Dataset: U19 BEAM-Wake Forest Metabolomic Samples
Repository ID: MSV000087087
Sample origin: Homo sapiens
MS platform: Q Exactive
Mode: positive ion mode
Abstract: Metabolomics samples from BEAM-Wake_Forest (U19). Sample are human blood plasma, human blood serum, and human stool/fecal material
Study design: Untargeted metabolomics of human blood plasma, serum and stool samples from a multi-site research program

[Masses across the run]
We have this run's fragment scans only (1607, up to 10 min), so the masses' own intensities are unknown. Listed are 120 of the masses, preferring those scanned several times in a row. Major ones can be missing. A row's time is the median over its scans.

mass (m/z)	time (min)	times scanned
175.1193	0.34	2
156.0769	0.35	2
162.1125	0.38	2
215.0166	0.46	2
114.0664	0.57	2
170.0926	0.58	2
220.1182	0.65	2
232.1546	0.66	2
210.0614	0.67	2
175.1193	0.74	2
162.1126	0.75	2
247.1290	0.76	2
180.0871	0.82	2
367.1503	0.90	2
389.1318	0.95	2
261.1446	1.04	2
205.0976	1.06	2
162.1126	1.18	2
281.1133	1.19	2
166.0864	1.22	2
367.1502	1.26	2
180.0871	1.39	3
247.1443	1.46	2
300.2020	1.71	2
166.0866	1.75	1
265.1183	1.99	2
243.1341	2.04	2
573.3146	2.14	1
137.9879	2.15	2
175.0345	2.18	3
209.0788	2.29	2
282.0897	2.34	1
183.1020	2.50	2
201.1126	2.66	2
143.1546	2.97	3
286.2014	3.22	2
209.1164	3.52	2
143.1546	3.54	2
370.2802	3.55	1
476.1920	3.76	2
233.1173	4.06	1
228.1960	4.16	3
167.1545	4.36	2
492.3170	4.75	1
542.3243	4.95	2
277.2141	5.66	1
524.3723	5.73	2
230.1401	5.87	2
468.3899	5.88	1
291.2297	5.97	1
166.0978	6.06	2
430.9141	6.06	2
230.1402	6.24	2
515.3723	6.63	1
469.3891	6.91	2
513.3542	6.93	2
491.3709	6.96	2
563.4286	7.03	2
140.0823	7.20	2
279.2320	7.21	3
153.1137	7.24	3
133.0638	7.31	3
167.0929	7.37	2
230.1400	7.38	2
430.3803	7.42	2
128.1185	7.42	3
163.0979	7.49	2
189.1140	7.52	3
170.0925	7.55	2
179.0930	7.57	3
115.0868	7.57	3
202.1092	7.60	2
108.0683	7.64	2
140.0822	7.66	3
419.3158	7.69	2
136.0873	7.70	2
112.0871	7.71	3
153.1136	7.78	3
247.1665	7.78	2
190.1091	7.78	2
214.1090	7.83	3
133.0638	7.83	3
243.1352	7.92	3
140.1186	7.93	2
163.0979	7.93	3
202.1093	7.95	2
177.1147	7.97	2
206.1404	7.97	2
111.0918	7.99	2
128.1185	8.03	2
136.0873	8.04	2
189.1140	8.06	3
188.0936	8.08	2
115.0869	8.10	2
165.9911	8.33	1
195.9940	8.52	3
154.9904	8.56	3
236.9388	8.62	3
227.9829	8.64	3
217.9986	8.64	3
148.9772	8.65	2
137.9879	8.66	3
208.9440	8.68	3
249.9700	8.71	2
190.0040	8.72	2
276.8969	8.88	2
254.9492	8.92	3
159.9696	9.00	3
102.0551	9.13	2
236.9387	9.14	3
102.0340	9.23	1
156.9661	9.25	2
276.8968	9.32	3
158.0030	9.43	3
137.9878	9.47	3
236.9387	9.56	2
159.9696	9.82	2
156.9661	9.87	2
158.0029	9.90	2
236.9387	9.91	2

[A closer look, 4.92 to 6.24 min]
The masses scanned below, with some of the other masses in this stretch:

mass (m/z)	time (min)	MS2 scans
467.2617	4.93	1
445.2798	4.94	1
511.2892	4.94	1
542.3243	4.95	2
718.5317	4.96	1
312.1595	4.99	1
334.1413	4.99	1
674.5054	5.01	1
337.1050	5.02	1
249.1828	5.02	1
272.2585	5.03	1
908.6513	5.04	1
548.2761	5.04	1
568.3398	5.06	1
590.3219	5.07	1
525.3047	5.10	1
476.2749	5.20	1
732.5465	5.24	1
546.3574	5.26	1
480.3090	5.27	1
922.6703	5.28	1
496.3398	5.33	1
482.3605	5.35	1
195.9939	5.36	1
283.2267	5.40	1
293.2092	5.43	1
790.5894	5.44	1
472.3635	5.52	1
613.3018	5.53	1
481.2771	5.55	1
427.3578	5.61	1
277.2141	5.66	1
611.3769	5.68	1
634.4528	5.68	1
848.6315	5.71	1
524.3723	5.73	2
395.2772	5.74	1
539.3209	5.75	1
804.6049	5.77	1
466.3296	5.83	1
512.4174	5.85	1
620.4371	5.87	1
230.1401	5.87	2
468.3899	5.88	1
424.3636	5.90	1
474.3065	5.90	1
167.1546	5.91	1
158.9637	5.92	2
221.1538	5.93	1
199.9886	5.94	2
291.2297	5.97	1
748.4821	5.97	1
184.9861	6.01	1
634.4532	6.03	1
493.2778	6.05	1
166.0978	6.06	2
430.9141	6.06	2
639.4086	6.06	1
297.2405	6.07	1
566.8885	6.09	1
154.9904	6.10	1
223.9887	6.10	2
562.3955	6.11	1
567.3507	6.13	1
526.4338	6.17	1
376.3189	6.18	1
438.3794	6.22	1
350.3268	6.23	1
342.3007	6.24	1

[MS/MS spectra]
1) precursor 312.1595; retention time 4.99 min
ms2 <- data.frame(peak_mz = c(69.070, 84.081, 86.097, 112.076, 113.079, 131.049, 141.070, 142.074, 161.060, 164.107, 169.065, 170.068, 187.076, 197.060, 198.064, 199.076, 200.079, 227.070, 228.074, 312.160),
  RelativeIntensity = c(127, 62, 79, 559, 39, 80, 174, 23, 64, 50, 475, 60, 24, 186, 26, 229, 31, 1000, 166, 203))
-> Likely Piperettine, O=C(C=CC=CC=Cc1ccc2c(c1)OCO2)N1CCCCC1 (C19H21NO3, [M+H]+). Likely class: Benzodioxoles.
Possible structures for C19H21NO3 [M+H]+ (probability):
Piperettine, O=C(C=CC=CC=Cc1ccc2c(c1)OCO2)N1CCCCC1, p=72%
other, p=28%
Assigned peaks:
69.070 = C5H9+
84.081 = C5H10N+ tetrahydropyridinium (piperidine type)
86.097 = C5H12N+ (*N1CCCCC1)
112.076 = C6H10NO+ (*C(=O)N1CCCCC1)
131.049 = C9H7O+
141.070 = C11H9+
161.060 = C10H9O2+
164.107 = C10H14NO+ (*C=CC=CC(=O)N1CCCCC1)
169.065 = C12H9O+
197.060 = C13H9O2+
199.076 = C13H11O2+ (*C=CC=CC=Cc1ccc2c(c1)OCO2)
227.070 = C14H11O3+ (*C(=O)C=CC=CC=Cc1ccc2c(c1)OCO2)
312.160 = precursor

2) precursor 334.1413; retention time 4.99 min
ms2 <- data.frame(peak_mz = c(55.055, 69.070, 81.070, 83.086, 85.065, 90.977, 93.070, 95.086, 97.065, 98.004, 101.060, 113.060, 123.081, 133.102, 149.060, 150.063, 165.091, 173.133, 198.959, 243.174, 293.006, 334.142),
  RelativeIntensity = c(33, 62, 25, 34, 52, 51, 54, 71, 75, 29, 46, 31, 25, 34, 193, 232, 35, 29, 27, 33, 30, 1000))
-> Elutes with scan 1, and the two masses fit one molecule, C19H21NO3, as [M+H]+ there and [M+Na]+ here. So this ion is probably C19H21NNaO3+.
Assigned peaks:
55.055 = C4H7+
69.070 = C5H9+
81.070 = C6H9+
83.086 = C6H11+
85.065 = C5H9O+
93.070 = C7H9+
95.086 = C7H11+
97.065 = C6H9O+
101.060 = C5H9O2+
113.060 = C6H9O2+
123.081 = C8H11O+
133.102 = C10H13+
149.060 = C9H9O2+
165.091 = C10H13O2+
173.133 = C13H17+
334.142 = precursor

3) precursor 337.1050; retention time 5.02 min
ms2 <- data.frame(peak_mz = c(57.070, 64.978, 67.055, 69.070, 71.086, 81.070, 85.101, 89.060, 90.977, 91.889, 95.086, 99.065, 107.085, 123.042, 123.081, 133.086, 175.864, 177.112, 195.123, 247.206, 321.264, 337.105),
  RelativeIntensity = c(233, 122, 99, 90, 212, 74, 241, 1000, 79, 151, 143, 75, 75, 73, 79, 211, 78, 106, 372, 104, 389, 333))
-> Best ion formula, uncertain: C18H18NaO5+. Another ion of the same compound would help confirm this.
Assigned peaks:
57.070 = C4H9+
67.055 = C5H7+
69.070 = C5H9+
71.086 = C5H11+
81.070 = C6H9+
85.101 = C6H13+
95.086 = C7H11+
107.085 = C8H11+
123.042 = C5H8NaO2+
123.081 = C8H11O+
337.105 = precursor

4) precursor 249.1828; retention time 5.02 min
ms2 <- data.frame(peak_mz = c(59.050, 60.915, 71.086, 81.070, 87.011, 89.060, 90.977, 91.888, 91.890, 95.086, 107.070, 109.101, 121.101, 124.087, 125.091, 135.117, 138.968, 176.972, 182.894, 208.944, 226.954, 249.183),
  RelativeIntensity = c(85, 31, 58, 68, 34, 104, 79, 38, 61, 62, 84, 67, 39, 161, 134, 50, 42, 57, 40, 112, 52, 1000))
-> Ion formula C14H26NaO2+; adduct and structure open. Another ion of the same compound would help confirm this.

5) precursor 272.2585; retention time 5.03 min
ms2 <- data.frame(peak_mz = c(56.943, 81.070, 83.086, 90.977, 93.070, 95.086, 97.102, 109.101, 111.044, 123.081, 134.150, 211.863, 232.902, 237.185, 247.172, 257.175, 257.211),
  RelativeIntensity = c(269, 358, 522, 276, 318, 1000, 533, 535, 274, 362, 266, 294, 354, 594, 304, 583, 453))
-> Ion formula C16H34NO2+; adduct and structure open.

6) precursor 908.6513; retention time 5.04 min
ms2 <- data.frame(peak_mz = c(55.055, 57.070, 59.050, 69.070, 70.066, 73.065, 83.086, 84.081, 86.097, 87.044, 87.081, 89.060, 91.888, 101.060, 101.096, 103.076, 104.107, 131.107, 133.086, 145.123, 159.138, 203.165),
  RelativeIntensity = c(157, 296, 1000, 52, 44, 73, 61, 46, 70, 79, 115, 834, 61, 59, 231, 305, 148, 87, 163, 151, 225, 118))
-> Likely formula C44H90O17 ([M+NH4]+, ion C44H94NO17+). Likely class: Organooxygen compounds.
Assigned peaks:
55.055 = C4H7+
57.070 = C4H9+
59.050 = C3H7O+
69.070 = C5H9+
73.065 = C4H9O+
83.086 = C6H11+
87.044 = C4H7O2+
87.081 = C5H11O+
89.060 = C4H9O2+
101.060 = C5H9O2+
101.096 = C6H13O+
103.076 = C5H11O2+
131.107 = C7H15O2+
133.086 = C6H13O3+
145.123 = C8H17O2+
159.138 = C9H19O2+
203.165 = C11H23O3+

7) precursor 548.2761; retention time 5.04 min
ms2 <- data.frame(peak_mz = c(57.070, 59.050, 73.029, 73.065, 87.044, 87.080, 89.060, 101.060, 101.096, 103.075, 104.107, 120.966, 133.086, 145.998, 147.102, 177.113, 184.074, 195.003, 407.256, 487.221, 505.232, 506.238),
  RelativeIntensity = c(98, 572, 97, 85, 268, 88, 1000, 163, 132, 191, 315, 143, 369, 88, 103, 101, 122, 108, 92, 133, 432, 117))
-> Best ion formula, uncertain: C27H44NNaO7P+.
Assigned peaks:
57.070 = C4H9+
59.050 = C3H7O+
73.029 = C3H5O2+
73.065 = C4H9O+
87.044 = C4H7O2+
87.080 = C5H11O+
101.060 = C5H9O2+
101.096 = C6H13O+
103.075 = C5H11O2+
104.107 = C5H14NO+
145.998 = C2H6NNaO3P+
147.102 = C7H15O3+
195.003 = C3H9NaO6P+
407.256 = C25H36NaO3+
487.221 = C25H37NaO6P+
505.232 = C25H39NaO7P+

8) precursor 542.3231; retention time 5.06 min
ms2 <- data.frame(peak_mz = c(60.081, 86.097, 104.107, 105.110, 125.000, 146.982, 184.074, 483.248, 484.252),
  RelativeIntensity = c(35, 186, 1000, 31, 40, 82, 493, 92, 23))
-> Probably LPC 20:5, C28H48NO7P, as [M+H]+.
Assigned peaks:
86.097 = C5H12N+
104.107 = C5H14NO+
125.000 = C2H6O4P+
184.074 = C5H15NO4P+

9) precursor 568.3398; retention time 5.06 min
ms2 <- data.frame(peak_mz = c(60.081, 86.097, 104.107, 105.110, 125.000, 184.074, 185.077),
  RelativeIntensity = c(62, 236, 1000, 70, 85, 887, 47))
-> Level 3: LPC 22:6 | C30H50NO7P | [M+H]+.
Assigned peaks:
60.081 = C3H10N+
86.097 = C5H12N+
104.107 = C5H14NO+
125.000 = C2H6O4P+
184.074 = C5H15NO4P+

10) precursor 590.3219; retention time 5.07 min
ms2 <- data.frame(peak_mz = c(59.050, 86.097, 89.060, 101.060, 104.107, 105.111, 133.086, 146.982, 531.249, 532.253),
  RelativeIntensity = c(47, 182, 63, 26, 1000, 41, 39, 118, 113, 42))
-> Elutes with scan 9, and together they fit one molecule, C30H50NO7P, as [M+H]+ there and [M+Na]+ here. A weak lead: LPC 22:6, C30H50NO7P, [M+Na]+.
Assigned peaks:
59.050 = C3H7O+
86.097 = C5H12N+
104.107 = C5H14NO+
146.982 = C2H5NaO4P+
531.249 = C27H41NaO7P+

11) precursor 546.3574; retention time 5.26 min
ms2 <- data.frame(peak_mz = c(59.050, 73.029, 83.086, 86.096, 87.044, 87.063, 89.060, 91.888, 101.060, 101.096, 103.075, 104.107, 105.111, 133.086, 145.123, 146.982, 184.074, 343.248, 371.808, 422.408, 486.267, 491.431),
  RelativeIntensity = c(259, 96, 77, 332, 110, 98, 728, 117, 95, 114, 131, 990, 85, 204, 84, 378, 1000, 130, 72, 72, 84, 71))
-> Likely formula C28H52NO7P ([M+H]+, ion C28H53NO7P+). Likely class: Glycerophospholipids. A better scan would help confirm this.
Assigned peaks:
59.050 = C3H7O+
73.029 = C3H5O2+
83.086 = C6H11+
86.096 = C5H12N+
87.044 = C4H7O2+
101.060 = C5H9O2+
101.096 = C6H13O+
103.075 = C5H11O2+
104.107 = C5H14NO+
145.123 = C8H17O2+
184.074 = C5H15NO4P+

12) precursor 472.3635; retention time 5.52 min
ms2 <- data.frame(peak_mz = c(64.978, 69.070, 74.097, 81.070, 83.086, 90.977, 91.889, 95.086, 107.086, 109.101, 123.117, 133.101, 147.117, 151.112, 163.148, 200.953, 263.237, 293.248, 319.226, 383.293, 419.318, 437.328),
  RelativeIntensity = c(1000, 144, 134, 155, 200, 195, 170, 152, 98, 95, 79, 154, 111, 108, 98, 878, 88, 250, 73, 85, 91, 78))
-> Best ion formula, uncertain: C26H50NO6+. The call may need more than this one scan. Some main peaks are unassigned, so the spectrum may be mixed.

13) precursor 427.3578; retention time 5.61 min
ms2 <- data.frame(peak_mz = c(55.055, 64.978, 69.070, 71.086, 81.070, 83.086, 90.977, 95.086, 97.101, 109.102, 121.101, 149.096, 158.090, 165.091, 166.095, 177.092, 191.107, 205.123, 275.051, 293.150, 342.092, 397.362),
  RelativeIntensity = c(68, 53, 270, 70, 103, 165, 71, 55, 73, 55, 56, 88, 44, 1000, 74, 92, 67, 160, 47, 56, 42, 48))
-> Likely formula C29H46O2 ([M+H]+, ion C29H47O2+). Likely class: Prenol lipids.
Possible structures for C29H46O2 [M+H]+ (probability):
CC(C)=CCCC(C)=CCCC(C)CCCC1(C)CCc2c(C)c(O)c(C)c(C)c2O1, p=49%
other, p=51%
Assigned peaks:
55.055 = C4H7+
69.070 = C5H9+
71.086 = C5H11+
81.070 = C6H9+
83.086 = C6H11+
95.086 = C7H11+
97.101 = C7H13+
109.102 = C8H13+
121.101 = C9H13+
149.096 = C10H13O+
165.091 = C10H13O2+
177.092 = C11H13O2+
191.107 = C12H15O2+
205.123 = C13H17O2+

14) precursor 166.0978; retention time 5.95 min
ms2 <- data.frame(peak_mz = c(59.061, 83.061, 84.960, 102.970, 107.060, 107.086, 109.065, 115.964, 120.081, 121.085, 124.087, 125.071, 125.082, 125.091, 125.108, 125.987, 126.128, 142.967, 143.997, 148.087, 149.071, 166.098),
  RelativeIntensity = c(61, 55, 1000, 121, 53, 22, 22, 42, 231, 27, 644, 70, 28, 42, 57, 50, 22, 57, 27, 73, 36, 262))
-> Likely formula C8H11N3O ([M+H]+, ion C8H12N3O+).

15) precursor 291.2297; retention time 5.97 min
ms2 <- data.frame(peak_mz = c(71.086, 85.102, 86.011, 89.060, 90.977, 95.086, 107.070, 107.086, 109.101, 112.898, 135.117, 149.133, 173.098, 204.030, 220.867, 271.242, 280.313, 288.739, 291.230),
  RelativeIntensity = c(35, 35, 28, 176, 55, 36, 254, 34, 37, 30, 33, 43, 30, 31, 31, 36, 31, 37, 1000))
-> Ion formula C17H32NaO2+; adduct and structure open. Another ion of the same compound would help confirm this.

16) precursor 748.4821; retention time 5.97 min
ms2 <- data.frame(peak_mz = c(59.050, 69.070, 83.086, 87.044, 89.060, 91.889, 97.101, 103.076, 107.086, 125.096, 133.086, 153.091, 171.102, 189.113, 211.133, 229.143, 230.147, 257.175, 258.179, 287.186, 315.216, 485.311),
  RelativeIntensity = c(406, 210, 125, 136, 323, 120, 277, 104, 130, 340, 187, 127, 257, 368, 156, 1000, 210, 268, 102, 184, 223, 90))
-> Small ions: 171.102 C9H15O3+, 153.091 C9H13O2+, 133.086 C6H13O3+, 125.096 C8H13O+, 107.086 C8H11+, 103.076 C5H11O2+, 97.101 C7H13+, 89.060 C4H9O2+, 87.044 C4H7O2+, 83.086 C6H11+, 69.070 C5H9+, 59.050 C3H7O+. No confident formula. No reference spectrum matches.

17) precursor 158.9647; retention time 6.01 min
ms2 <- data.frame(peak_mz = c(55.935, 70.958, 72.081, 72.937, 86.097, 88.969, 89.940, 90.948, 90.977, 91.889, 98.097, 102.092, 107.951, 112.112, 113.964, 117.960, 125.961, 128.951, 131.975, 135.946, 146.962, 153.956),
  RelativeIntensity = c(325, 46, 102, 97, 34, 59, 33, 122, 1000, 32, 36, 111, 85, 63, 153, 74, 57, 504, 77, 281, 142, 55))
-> Reads as salt cluster ion.

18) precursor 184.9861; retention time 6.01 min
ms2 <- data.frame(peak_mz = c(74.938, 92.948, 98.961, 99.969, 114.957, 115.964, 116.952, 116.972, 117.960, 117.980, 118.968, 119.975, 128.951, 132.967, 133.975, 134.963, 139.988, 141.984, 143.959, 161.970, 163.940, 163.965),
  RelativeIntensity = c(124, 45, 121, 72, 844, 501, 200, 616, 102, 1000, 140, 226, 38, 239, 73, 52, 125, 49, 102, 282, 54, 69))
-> Reads as inorganic or metal-containing ion.

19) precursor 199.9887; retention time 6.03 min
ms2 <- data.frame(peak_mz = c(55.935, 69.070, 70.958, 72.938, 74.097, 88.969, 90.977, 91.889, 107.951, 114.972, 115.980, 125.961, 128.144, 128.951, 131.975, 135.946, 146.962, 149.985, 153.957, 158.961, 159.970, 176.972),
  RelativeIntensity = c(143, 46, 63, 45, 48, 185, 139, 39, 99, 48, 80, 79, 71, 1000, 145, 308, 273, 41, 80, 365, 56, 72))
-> Reads as inorganic or metal-containing ion.

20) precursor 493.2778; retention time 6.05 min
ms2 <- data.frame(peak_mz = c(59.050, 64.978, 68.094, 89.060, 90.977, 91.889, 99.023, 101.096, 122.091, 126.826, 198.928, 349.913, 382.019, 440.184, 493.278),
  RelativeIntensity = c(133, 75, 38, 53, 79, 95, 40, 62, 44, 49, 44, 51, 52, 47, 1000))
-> Ion formula C25H42NaO8+; adduct and structure open. Another ion of the same compound would help confirm this.

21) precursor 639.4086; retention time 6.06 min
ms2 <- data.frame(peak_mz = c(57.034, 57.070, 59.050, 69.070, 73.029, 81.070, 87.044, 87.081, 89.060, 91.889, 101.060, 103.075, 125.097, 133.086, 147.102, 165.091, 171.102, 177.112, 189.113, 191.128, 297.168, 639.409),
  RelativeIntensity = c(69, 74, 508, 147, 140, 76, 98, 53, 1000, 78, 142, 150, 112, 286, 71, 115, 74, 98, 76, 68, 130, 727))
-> Best ion formula, uncertain: C33H60NaO10+.
Assigned peaks:
57.034 = C3H5O+
57.070 = C4H9+
59.050 = C3H7O+
69.070 = C5H9+
73.029 = C3H5O2+
81.070 = C6H9+
87.044 = C4H7O2+
87.081 = C5H11O+
89.060 = C4H9O2+
101.060 = C5H9O2+
103.075 = C5H11O2+
125.097 = C8H13O+
133.086 = C6H13O3+
147.102 = C7H15O3+
165.091 = C10H13O2+
171.102 = C9H15O3+
177.112 = C8H17O4+
189.113 = C9H17O4+
191.128 = C9H19O4+
297.168 = C14H26NaO5+
639.409 = precursor

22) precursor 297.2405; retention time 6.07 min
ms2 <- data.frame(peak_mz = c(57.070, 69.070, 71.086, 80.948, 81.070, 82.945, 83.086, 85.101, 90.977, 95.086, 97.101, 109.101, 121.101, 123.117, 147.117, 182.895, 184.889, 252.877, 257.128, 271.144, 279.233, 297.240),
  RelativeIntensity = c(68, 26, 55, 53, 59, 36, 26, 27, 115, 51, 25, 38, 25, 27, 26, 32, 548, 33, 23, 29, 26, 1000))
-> Ion formula C16H34NaO3+; adduct and structure open. Another ion of the same compound would help confirm this.

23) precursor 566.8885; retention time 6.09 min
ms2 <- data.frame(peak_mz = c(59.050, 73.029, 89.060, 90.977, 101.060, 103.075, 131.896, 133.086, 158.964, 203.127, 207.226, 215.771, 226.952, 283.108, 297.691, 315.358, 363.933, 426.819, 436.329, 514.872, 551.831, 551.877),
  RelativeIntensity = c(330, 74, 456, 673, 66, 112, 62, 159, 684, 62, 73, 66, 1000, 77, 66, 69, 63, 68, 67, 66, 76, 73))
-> Small ions: 133.086 C6H13O3+, 103.075 C5H11O2+, 101.060 C5H9O2+, 89.060 C4H9O2+, 73.029 C3H5O2+, 59.050 C3H7O+. No confident formula. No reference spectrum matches.

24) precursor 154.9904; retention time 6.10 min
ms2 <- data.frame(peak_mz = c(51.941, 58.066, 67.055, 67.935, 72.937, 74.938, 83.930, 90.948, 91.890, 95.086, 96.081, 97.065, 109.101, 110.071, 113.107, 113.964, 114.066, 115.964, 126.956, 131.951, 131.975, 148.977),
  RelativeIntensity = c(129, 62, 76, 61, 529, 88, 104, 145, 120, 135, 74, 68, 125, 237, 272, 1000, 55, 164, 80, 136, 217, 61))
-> Reads as iron adduct ion (FeC4H7N2O+).

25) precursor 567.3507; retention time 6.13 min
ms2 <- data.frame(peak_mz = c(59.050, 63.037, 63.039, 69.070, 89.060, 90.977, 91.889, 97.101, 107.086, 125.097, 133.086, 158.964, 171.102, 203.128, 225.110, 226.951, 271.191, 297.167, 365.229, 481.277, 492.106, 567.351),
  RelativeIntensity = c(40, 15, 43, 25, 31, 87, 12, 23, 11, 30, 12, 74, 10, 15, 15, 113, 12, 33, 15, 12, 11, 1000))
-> Best ion formula, uncertain: C29H52NaO9+.

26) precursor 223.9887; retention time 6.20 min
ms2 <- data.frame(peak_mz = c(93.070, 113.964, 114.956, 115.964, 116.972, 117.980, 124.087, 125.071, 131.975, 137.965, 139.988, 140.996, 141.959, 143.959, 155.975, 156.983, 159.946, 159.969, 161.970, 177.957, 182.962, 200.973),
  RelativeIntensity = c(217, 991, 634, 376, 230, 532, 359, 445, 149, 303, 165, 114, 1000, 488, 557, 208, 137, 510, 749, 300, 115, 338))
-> Reads as inorganic or metal-containing ion.

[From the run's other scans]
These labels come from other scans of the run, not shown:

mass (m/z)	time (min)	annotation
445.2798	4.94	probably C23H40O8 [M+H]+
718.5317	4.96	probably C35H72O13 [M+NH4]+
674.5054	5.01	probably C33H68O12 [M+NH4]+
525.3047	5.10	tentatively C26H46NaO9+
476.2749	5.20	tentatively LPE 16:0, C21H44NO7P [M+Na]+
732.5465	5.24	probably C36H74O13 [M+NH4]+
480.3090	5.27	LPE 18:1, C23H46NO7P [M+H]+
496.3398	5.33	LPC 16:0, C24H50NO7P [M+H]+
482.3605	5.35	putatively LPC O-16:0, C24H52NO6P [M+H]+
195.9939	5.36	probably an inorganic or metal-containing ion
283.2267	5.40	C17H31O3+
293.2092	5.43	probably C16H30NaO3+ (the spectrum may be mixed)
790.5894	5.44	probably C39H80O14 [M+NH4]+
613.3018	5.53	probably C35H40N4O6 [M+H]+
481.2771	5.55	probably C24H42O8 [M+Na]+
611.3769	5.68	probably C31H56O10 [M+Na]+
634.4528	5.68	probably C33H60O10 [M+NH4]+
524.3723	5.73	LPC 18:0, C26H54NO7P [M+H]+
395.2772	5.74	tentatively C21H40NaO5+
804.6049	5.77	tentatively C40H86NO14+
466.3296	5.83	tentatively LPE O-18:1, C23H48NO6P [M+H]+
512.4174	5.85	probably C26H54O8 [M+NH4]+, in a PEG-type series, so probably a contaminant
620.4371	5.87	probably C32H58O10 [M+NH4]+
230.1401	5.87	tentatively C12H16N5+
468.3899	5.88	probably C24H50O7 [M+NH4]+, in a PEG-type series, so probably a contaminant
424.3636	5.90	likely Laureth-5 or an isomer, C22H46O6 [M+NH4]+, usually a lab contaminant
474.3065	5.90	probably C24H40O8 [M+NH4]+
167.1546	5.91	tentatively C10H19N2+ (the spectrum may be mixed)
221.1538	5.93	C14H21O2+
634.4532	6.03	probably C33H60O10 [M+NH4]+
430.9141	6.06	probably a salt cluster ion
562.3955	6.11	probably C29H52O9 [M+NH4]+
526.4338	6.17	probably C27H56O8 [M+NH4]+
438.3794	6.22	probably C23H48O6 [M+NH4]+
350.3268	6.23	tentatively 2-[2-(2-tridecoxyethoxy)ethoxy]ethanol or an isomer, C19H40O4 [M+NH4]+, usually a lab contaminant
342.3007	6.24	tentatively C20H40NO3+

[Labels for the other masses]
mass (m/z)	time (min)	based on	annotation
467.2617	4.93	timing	probably [M+Na]+ of the molecule that gives 445.2798 (C23H40O8)
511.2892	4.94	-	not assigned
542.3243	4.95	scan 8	likely LPC 20:5, C28H48NO7P [M+H]+
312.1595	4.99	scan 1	likely Piperettine, C19H21NO3 [M+H]+
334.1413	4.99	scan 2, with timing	probably [M+Na]+ of the molecule that gives 312.1595 (likely Piperettine)
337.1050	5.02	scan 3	tentatively C18H18NaO5+
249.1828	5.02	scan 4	probably C14H26NaO2+
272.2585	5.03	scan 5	probably C16H34NO2+
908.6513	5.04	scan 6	probably C44H90O17 [M+NH4]+
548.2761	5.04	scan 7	tentatively C27H44NNaO7P+
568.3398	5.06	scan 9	LPC 22:6, C30H50NO7P [M+H]+
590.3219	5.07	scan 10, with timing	probably [M+Na]+ of the molecule that gives 568.3398 (LPC 22:6)
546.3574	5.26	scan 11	probably C28H52NO7P [M+H]+
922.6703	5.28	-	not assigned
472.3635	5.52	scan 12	tentatively C26H50NO6+ (the spectrum may be mixed)
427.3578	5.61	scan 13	probably C29H46O2 [M+H]+
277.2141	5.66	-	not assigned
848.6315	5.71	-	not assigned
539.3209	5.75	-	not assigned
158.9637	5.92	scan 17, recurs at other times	probably a salt cluster ion (perhaps background, or a peak's tail)
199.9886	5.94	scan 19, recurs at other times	probably an inorganic or metal-containing ion (perhaps background, or a peak's tail)
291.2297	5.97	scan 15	probably C17H32NaO2+
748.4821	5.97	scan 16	not assigned
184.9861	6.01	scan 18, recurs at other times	probably an inorganic or metal-containing ion (perhaps background, or a peak's tail)
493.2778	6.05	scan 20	probably C25H42NaO8+
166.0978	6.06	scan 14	probably C8H11N3O [M+H]+
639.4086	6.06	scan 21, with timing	probably [M+Na]+ of the molecule that gives 634.4532 (C33H60O10)
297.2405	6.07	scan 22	probably C16H34NaO3+
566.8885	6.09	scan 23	not assigned
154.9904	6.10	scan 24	probably an iron adduct ion
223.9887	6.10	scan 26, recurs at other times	probably an inorganic or metal-containing ion (perhaps background, or a peak's tail)
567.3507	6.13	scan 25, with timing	probably [M+Na]+ of the molecule that gives 562.3955 (C29H52O9)
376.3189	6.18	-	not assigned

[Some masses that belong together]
- At 4.94 min, 2 masses probably come from one molecule, C23H40O8: 445.2798 [M+H]+ and 467.2617 [M+Na]+.
- At 4.99 min, 2 masses probably come from one molecule, likely Piperettine (C19H21NO3): 312.1595 [M+H]+ and 334.1413 [M+Na]+.
- At 5.06 min, 2 masses probably come from one molecule, LPC 22:6 (C30H50NO7P): 568.3398 [M+H]+ and 590.3219 [M+Na]+.
- At 6.03 min, 2 masses probably come from one molecule, C33H60O10: 634.4532 [M+NH4]+ and 639.4086 [M+Na]+.
- At 6.11 min, 2 masses probably come from one molecule, C29H52O9: 562.3955 [M+NH4]+ and 567.3507 [M+Na]+.